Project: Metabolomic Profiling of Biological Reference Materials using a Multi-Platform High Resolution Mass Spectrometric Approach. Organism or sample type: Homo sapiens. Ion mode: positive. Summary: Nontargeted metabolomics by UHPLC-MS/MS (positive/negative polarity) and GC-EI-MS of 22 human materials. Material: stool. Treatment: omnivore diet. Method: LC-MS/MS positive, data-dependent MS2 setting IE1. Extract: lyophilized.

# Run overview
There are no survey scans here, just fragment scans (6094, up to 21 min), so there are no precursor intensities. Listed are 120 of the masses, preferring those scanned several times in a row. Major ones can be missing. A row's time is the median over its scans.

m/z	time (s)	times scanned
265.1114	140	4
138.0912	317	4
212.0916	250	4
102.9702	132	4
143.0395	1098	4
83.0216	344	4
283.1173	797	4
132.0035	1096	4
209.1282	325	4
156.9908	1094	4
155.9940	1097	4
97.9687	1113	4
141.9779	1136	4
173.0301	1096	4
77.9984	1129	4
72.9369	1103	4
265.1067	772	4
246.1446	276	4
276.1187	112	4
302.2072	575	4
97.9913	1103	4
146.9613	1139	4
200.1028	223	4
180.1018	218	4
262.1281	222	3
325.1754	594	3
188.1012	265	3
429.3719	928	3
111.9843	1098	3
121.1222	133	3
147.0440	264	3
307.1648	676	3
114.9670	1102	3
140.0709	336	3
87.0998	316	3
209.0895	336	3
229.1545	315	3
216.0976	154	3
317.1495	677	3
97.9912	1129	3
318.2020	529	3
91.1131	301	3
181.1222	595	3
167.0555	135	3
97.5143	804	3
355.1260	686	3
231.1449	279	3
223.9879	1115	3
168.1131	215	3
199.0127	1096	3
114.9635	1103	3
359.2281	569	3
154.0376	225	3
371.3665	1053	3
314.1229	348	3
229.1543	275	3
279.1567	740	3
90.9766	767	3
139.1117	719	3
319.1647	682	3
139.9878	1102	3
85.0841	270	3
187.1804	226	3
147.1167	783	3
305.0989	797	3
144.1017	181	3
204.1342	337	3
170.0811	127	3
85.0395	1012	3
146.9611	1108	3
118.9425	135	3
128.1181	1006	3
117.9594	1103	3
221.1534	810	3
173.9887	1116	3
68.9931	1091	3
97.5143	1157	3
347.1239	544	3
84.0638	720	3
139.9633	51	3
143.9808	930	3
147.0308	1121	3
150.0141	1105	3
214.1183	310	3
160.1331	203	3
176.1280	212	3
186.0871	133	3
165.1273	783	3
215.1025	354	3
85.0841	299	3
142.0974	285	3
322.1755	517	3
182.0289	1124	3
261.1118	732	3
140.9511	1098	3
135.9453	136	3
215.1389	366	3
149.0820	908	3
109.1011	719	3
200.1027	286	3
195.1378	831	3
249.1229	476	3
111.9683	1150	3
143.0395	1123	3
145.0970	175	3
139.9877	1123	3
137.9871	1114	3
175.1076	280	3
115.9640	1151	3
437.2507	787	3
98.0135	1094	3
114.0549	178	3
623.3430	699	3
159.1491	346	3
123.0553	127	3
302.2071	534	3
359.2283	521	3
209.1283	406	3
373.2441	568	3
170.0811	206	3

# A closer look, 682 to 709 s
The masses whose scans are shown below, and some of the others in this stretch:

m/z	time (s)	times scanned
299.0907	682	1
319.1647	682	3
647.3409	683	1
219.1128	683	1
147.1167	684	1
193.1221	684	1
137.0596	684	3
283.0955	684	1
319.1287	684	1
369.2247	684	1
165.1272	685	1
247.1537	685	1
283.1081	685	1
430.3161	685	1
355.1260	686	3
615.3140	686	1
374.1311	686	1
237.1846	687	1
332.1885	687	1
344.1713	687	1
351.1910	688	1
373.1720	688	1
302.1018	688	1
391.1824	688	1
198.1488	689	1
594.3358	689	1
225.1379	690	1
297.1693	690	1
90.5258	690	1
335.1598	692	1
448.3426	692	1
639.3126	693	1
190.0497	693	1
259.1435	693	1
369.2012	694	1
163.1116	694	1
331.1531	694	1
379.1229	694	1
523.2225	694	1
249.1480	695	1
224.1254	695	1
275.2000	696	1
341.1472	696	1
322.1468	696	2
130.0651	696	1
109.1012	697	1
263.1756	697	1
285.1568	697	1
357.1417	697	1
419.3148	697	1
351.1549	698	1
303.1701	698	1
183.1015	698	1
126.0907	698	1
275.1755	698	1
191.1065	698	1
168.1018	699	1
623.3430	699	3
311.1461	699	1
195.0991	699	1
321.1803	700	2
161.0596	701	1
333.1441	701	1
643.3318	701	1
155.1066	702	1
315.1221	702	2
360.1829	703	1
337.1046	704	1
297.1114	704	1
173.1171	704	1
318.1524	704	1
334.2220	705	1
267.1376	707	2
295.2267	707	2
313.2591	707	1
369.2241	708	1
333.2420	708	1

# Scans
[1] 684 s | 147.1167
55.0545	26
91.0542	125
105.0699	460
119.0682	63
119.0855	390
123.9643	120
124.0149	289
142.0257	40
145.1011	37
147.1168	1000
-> The ion is C11H15+.
Peaks:
55.0545 C4H7+
91.0542 C7H7+
105.0699 C8H9+
119.0855 C9H11+
147.1168 C11H15+ (precursor)

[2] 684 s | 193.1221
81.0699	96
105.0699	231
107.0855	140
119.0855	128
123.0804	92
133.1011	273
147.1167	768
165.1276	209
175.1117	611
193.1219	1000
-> The ion is C12H17O2+.
Peaks:
81.0699 C6H9+
105.0699 C8H9+
107.0855 C8H11+
119.0855 C9H11+
123.0804 C8H11O+
133.1011 C10H13+
147.1167 C11H15+
165.1276 C11H17O+
175.1117 C12H15O+
193.1219 C12H17O2+ (precursor)

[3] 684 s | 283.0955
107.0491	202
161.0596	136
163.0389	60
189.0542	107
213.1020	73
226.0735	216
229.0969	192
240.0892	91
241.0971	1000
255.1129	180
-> Tentative formulas, best first: C12H16ClN4O2+, score 0.56; C9H19N2O6S+, score 0.12. Top candidate: [M+H]+ of C12H15ClN4O2. Under C12H16ClN4O2+: assigned product ions: 240.0892 C11H15ClN3O+, 226.0735 C10H13ClN3O+, 189.0542 C6H10ClN4O+, 163.0389 C4H8ClN4O+, 107.0491 C7H7O+.

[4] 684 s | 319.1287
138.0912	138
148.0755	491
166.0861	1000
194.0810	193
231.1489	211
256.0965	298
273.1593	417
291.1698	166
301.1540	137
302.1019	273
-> Ion formula probably C16H19N2O5+.
Peaks:
138.0912 C8H12NO+
148.0755 C9H10NO+
166.0861 C9H12NO2+
194.0810 C10H12NO3+
231.1489 C14H19N2O+
256.0965 C15H14NO3+
302.1019 C16H16NO5+

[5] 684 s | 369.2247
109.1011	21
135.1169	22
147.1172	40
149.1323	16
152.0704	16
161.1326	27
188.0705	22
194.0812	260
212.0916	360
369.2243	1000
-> Low-mass fragments fit 161.1326 C12H17+, 147.1172 C11H15+, 135.1169 C10H15+, 109.1011 C8H13+.

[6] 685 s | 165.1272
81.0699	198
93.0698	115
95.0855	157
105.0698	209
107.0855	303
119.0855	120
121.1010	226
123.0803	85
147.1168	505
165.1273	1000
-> The ion is C11H17O+. Class: Organooxygen compounds.
Peaks:
81.0699 C6H9+
93.0698 C7H9+
95.0855 C7H11+
105.0698 C8H9+
107.0855 C8H11+
119.0855 C9H11+
121.1010 C9H13+
123.0803 C8H11O+
147.1168 C11H15+
165.1273 C11H17O+ (precursor)

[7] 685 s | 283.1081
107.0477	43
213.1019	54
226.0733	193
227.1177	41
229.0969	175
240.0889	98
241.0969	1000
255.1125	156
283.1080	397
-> Ion formula probably C16H15N2O3+. This spectrum alone may not be enough to confirm it.
Peaks:
213.1019 C13H13N2O+
226.0733 C13H10N2O2+•
227.1177 C14H15N2O+
229.0969 C13H13N2O2+
241.0969 C14H13N2O2+
255.1125 C15H15N2O2+
283.1080 C16H15N2O3+ (precursor)

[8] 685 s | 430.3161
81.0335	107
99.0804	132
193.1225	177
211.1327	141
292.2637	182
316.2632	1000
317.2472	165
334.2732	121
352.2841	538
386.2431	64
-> C23H44NO6+; most likely C23H43NO6 as [M+H]+. No structure assigned.
Peaks:
81.0335 C5H5O+
99.0804 C6H11O+
193.1225 C12H17O2+
211.1327 C12H19O3+
292.2637 C19H34NO+
316.2632 C21H34NO+
317.2472 C21H33O2+
334.2732 C21H36NO2+
352.2841 C21H38NO3+
Candidates for C23H43NO6 [M+H]+, with the chance of each:
CCCCCCCCCCCCCC=CC(CC(O)C(N)(CO)C(=O)O)OC(C)=O, p=0.06
CCCCC(O)C(O)C=CC=C(CCCCC(CCC(=O)O)NCC)CC(O)CO, p=0.05
other, p=0.89

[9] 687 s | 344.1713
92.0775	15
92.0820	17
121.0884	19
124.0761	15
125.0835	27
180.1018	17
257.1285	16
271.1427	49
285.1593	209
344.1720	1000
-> Low-mass fragments fit 124.0761 C7H10NO+.

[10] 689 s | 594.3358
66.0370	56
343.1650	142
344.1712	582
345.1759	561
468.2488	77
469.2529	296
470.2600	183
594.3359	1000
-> Ion formula probably C33H45N4O6+. What was isolated is the M+1 isotope of that ion.

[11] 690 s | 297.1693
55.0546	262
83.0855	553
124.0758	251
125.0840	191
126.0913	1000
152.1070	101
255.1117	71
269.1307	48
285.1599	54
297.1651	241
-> Low-mass fragments fit 152.1070 C9H14NO+, 126.0913 C7H12NO+, 124.0758 C7H10NO+, 83.0855 C6H11+, 55.0546 C4H7+.

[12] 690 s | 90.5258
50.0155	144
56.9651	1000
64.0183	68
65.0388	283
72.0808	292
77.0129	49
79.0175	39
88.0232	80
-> Not annotated.

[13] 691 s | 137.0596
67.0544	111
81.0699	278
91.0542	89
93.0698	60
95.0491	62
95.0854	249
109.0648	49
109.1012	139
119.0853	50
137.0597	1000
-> The ion is C8H9O2+.
Peaks:
67.0544 C5H7+
81.0699 C6H9+
91.0542 C7H7+
93.0698 C7H9+
95.0491 C6H7O+
109.0648 C7H9O+
137.0597 C8H9O2+ (precursor)

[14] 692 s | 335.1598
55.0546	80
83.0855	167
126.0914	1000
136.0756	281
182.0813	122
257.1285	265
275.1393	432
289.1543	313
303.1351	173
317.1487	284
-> The ion is C17H23N2O5+.
Peaks:
55.0546 C4H7+
83.0855 C6H11+
126.0914 C7H12NO+
136.0756 C8H10NO+
182.0813 C9H12NO3+
257.1285 C15H17N2O2+
275.1393 C15H19N2O3+
289.1543 C16H21N2O3+
317.1487 C17H21N2O4+

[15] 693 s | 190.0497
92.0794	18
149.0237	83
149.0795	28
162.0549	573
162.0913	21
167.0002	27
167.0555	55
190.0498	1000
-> Ion formula probably C10H8NO3+.
Peaks:
149.0237 C8H5O3+
162.0549 C9H8NO2+
190.0498 C10H8NO3+ (precursor)

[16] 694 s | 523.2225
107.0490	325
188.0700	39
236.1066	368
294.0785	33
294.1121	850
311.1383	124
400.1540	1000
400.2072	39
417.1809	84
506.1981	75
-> Ion formula probably C32H31N2O5+.
Peaks:
107.0490 C7H7O+
236.1066 C16H14NO+
294.1121 C18H16NO3+
311.1383 C18H19N2O3+
400.1540 C25H22NO4+
417.1809 C25H25N2O4+

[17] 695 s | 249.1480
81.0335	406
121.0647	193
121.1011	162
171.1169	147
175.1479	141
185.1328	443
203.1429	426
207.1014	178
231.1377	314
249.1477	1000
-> C15H21O3+; most likely C15H20O3 as [M+H]+. No structure assigned.
Peaks:
81.0335 C5H5O+
121.0647 C8H9O+
121.1011 C9H13+
171.1169 C13H15+
175.1479 C13H19+
185.1328 C14H17+
203.1429 C14H19O+
207.1014 C12H15O3+
231.1377 C15H19O2+
249.1477 C15H21O3+ (precursor)

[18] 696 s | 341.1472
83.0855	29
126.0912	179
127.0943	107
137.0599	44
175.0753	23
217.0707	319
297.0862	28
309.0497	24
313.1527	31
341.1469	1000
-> Ion formula probably C17H22N2NaO4+. Another ion of the same compound would help confirm this.
Peaks:
83.0855 C6H11+
126.0912 C7H12NO+
137.0599 C8H9O2+
175.0753 C11H11O2+
217.0707 C10H12NNaO3+•
313.1527 C16H22N2NaO3+
341.1469 C17H22N2NaO4+ (precursor)

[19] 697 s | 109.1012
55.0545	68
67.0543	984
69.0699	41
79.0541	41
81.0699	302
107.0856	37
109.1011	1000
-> The ion is C8H13+.
Peaks:
55.0545 C4H7+
67.0543 C5H7+
69.0699 C5H9+
79.0541 C6H7+
81.0699 C6H9+
109.1011 C8H13+ (precursor)

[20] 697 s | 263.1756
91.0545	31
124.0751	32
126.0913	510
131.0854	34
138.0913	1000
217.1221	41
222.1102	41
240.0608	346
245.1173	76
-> Ion formula probably C15H23N2O2+. This spectrum alone may not be enough to confirm it.
Peaks:
126.0913 C7H12NO+
138.0913 C8H12NO+
217.1221 C14H17O2+

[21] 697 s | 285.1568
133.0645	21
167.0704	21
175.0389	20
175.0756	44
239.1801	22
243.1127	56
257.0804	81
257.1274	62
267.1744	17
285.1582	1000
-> Unassigned.

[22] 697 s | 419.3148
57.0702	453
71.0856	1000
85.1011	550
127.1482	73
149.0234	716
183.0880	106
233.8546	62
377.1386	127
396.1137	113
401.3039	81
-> The ion is C26H43O4+. Class: Benzene and substituted derivatives.
Peaks:
57.0702 C4H9+
71.0856 C5H11+
85.1011 C6H13+
127.1482 C9H19+
149.0234 C8H5O3+
401.3039 C26H41O3+

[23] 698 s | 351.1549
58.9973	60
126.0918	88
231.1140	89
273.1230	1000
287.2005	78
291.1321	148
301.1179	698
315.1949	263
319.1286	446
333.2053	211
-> Ion formula probably C17H23N2O6+. Another ion of the same compound would help confirm this.
Peaks:
126.0918 C7H12NO+
273.1230 C15H17N2O3+
301.1179 C16H17N2O4+
319.1286 C16H19N2O5+

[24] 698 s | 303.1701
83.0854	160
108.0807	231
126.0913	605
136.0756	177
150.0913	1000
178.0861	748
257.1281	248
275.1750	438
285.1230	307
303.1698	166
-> The ion is C17H23N2O3+.
Peaks:
83.0854 C6H11+
108.0807 C7H10N+
126.0913 C7H12NO+
136.0756 C8H10NO+
150.0913 C9H12NO+
178.0861 C10H12NO2+
257.1281 C15H17N2O2+
275.1750 C16H23N2O2+
303.1698 C17H23N2O3+ (precursor)

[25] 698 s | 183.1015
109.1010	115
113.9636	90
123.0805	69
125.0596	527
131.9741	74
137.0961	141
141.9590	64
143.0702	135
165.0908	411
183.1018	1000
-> C10H15O3+; most likely C10H14O3 as [M+H]+. No structure assigned.
Peaks:
109.1010 C8H13+
123.0805 C8H11O+
125.0596 C7H9O2+
137.0961 C9H13O+
143.0702 C7H11O3+
165.0908 C10H13O2+
183.1018 C10H15O3+ (precursor)

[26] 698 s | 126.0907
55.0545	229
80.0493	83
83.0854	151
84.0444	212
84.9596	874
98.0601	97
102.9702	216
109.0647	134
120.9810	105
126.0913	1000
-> The ion is C7H12NO+.

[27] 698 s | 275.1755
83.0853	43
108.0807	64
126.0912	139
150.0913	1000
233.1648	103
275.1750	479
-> Ion formula probably C16H23N2O2+.
Peaks:
83.0853 C6H11+
108.0807 C7H10N+
126.0912 C7H12NO+
150.0913 C9H12NO+
233.1648 C14H21N2O+
275.1750 C16H23N2O2+ (precursor)

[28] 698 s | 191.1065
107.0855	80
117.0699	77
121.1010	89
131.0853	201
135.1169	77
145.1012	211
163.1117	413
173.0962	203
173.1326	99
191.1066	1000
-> The ion is C12H15O2+.
Peaks:
107.0855 C8H11+
117.0699 C9H9+
121.1010 C9H13+
131.0853 C10H11+
135.1169 C10H15+
145.1012 C11H13+
163.1117 C11H15O+
173.0962 C12H13O+
191.1066 C12H15O2+ (precursor)

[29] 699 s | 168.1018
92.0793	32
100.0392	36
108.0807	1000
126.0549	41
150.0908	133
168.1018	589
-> The ion is C9H14NO2+.
Peaks:
108.0807 C7H10N+
126.0549 C6H8NO2+
150.0908 C9H12NO+
168.1018 C9H14NO2+ (precursor)

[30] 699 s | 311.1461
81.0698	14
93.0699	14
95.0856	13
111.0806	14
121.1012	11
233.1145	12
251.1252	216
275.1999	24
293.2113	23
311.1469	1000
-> C14H24NaO6+; most likely C14H24O6 as [M+Na]+. No structure assigned.
Peaks:
81.0698 C6H9+
93.0699 C7H9+
95.0856 C7H11+
111.0806 C7H11O+
121.1012 C9H13+
233.1145 C12H18NaO3+
251.1252 C12H20NaO4+
311.1469 C14H24NaO6+ (precursor)

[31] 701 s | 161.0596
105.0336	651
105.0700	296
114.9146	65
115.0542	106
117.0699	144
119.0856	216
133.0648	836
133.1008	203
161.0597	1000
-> The ion is C10H9O2+.
Peaks:
105.0336 C7H5O+
105.0700 C8H9+
115.0542 C9H7+
117.0699 C9H9+
133.0648 C9H9O+
161.0597 C10H9O2+ (precursor)

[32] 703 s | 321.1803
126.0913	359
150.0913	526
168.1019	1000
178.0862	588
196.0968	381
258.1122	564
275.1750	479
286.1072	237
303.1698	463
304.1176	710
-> The ion is C17H25N2O4+.
Peaks:
126.0913 C7H12NO+
150.0913 C9H12NO+
168.1019 C9H14NO2+
178.0862 C10H12NO2+
196.0968 C10H14NO3+
258.1122 C15H16NO3+
275.1750 C16H23N2O2+
303.1698 C17H23N2O3+

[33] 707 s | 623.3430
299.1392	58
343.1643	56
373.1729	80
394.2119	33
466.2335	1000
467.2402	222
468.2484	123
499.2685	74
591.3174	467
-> Ion formula probably C34H47N4O7+.
Peaks:
299.1392 C17H19N2O3+
343.1643 C19H23N2O4+
373.1729 C15H25N4O7+
466.2335 C26H32N3O5+
467.2402 C26H33N3O5+•
468.2484 C26H34N3O5+
499.2685 C29H39O7+
591.3174 C33H43N4O6+

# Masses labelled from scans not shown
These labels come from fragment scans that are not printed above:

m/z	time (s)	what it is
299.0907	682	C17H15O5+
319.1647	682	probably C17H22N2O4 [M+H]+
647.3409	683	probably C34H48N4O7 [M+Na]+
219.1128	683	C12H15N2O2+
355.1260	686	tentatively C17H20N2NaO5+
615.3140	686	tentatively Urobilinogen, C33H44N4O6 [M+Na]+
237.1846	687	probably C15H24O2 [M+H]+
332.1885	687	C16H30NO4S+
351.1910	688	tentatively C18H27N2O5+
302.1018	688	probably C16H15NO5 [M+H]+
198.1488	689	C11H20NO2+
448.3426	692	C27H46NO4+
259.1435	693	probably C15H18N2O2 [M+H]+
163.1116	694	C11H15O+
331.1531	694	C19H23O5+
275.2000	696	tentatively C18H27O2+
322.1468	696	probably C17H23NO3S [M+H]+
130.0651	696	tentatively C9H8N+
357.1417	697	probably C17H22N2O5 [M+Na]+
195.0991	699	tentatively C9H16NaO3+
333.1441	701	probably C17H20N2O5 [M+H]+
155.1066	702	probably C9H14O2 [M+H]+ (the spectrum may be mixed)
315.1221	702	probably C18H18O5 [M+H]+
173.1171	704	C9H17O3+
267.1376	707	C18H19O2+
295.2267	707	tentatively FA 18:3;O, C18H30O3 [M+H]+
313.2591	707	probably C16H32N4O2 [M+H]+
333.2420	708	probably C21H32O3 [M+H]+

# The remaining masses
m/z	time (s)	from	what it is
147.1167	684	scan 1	C11H15+
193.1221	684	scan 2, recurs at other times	C12H17O2+ (perhaps background, or a peak's tail)
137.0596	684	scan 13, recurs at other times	C8H9O2+ (perhaps background, or a peak's tail)
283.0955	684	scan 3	no label
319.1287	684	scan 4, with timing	probably [M+NH4]+ of the molecule that gives 302.1018 (C16H15NO5)
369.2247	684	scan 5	no label
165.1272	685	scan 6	C11H17O+
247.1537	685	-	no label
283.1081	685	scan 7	tentatively C16H15N2O3+
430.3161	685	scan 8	probably C23H43NO6 [M+H]+
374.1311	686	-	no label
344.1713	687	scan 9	no label
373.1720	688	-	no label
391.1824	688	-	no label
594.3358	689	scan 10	perhaps an isotope peak of C33H45N4O6+
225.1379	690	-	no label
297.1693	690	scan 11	no label
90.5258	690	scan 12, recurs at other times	no label (perhaps background, or a peak's tail)
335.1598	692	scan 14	C17H23N2O5+
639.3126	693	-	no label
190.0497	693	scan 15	tentatively C10H8NO3+
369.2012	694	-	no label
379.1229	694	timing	probably [M+2Na-H]+ of the molecule that gives 357.1417 (C17H22N2O5)
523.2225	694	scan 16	tentatively C32H31N2O5+
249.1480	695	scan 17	probably C15H20O3 [M+H]+
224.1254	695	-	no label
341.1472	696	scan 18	tentatively C17H22N2NaO4+
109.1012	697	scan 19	C8H13+
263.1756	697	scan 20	tentatively C15H23N2O2+
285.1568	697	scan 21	no label
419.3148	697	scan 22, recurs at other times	C26H43O4+ (perhaps background, or a peak's tail)
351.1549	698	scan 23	tentatively C17H23N2O6+
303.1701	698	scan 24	C17H23N2O3+
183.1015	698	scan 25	probably C10H14O3 [M+H]+
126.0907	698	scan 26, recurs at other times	probably C7H12NO+ (perhaps background, or a peak's tail)
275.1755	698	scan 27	tentatively C16H23N2O2+
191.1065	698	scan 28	C12H15O2+
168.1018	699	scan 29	C9H14NO2+
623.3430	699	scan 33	tentatively C34H47N4O7+
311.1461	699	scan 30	probably C14H24O6 [M+Na]+
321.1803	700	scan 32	C17H25N2O4+
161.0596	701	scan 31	C10H9O2+
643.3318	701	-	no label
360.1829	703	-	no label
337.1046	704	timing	probably [M+Na]+ of the molecule that gives 315.1221 (C18H18O5)
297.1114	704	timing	probably [M+H-H2O]+ of the molecule that gives 315.1221 (C18H18O5)
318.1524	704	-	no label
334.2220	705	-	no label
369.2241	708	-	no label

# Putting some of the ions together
- At 688 s, 2 masses probably come from one molecule, C16H15NO5: 302.1018 [M+H]+ and 319.1287 [M+NH4]+.
- At 697 s, 2 masses probably come from one molecule, C17H22N2O5: 357.1417 [M+Na]+ and 379.1229 [M+2Na-H]+.
- At 702 s, 3 masses probably come from one molecule, C18H18O5: 315.1221 [M+H]+, 337.1046 [M+Na]+ and 297.1114 [M+H-H2O]+.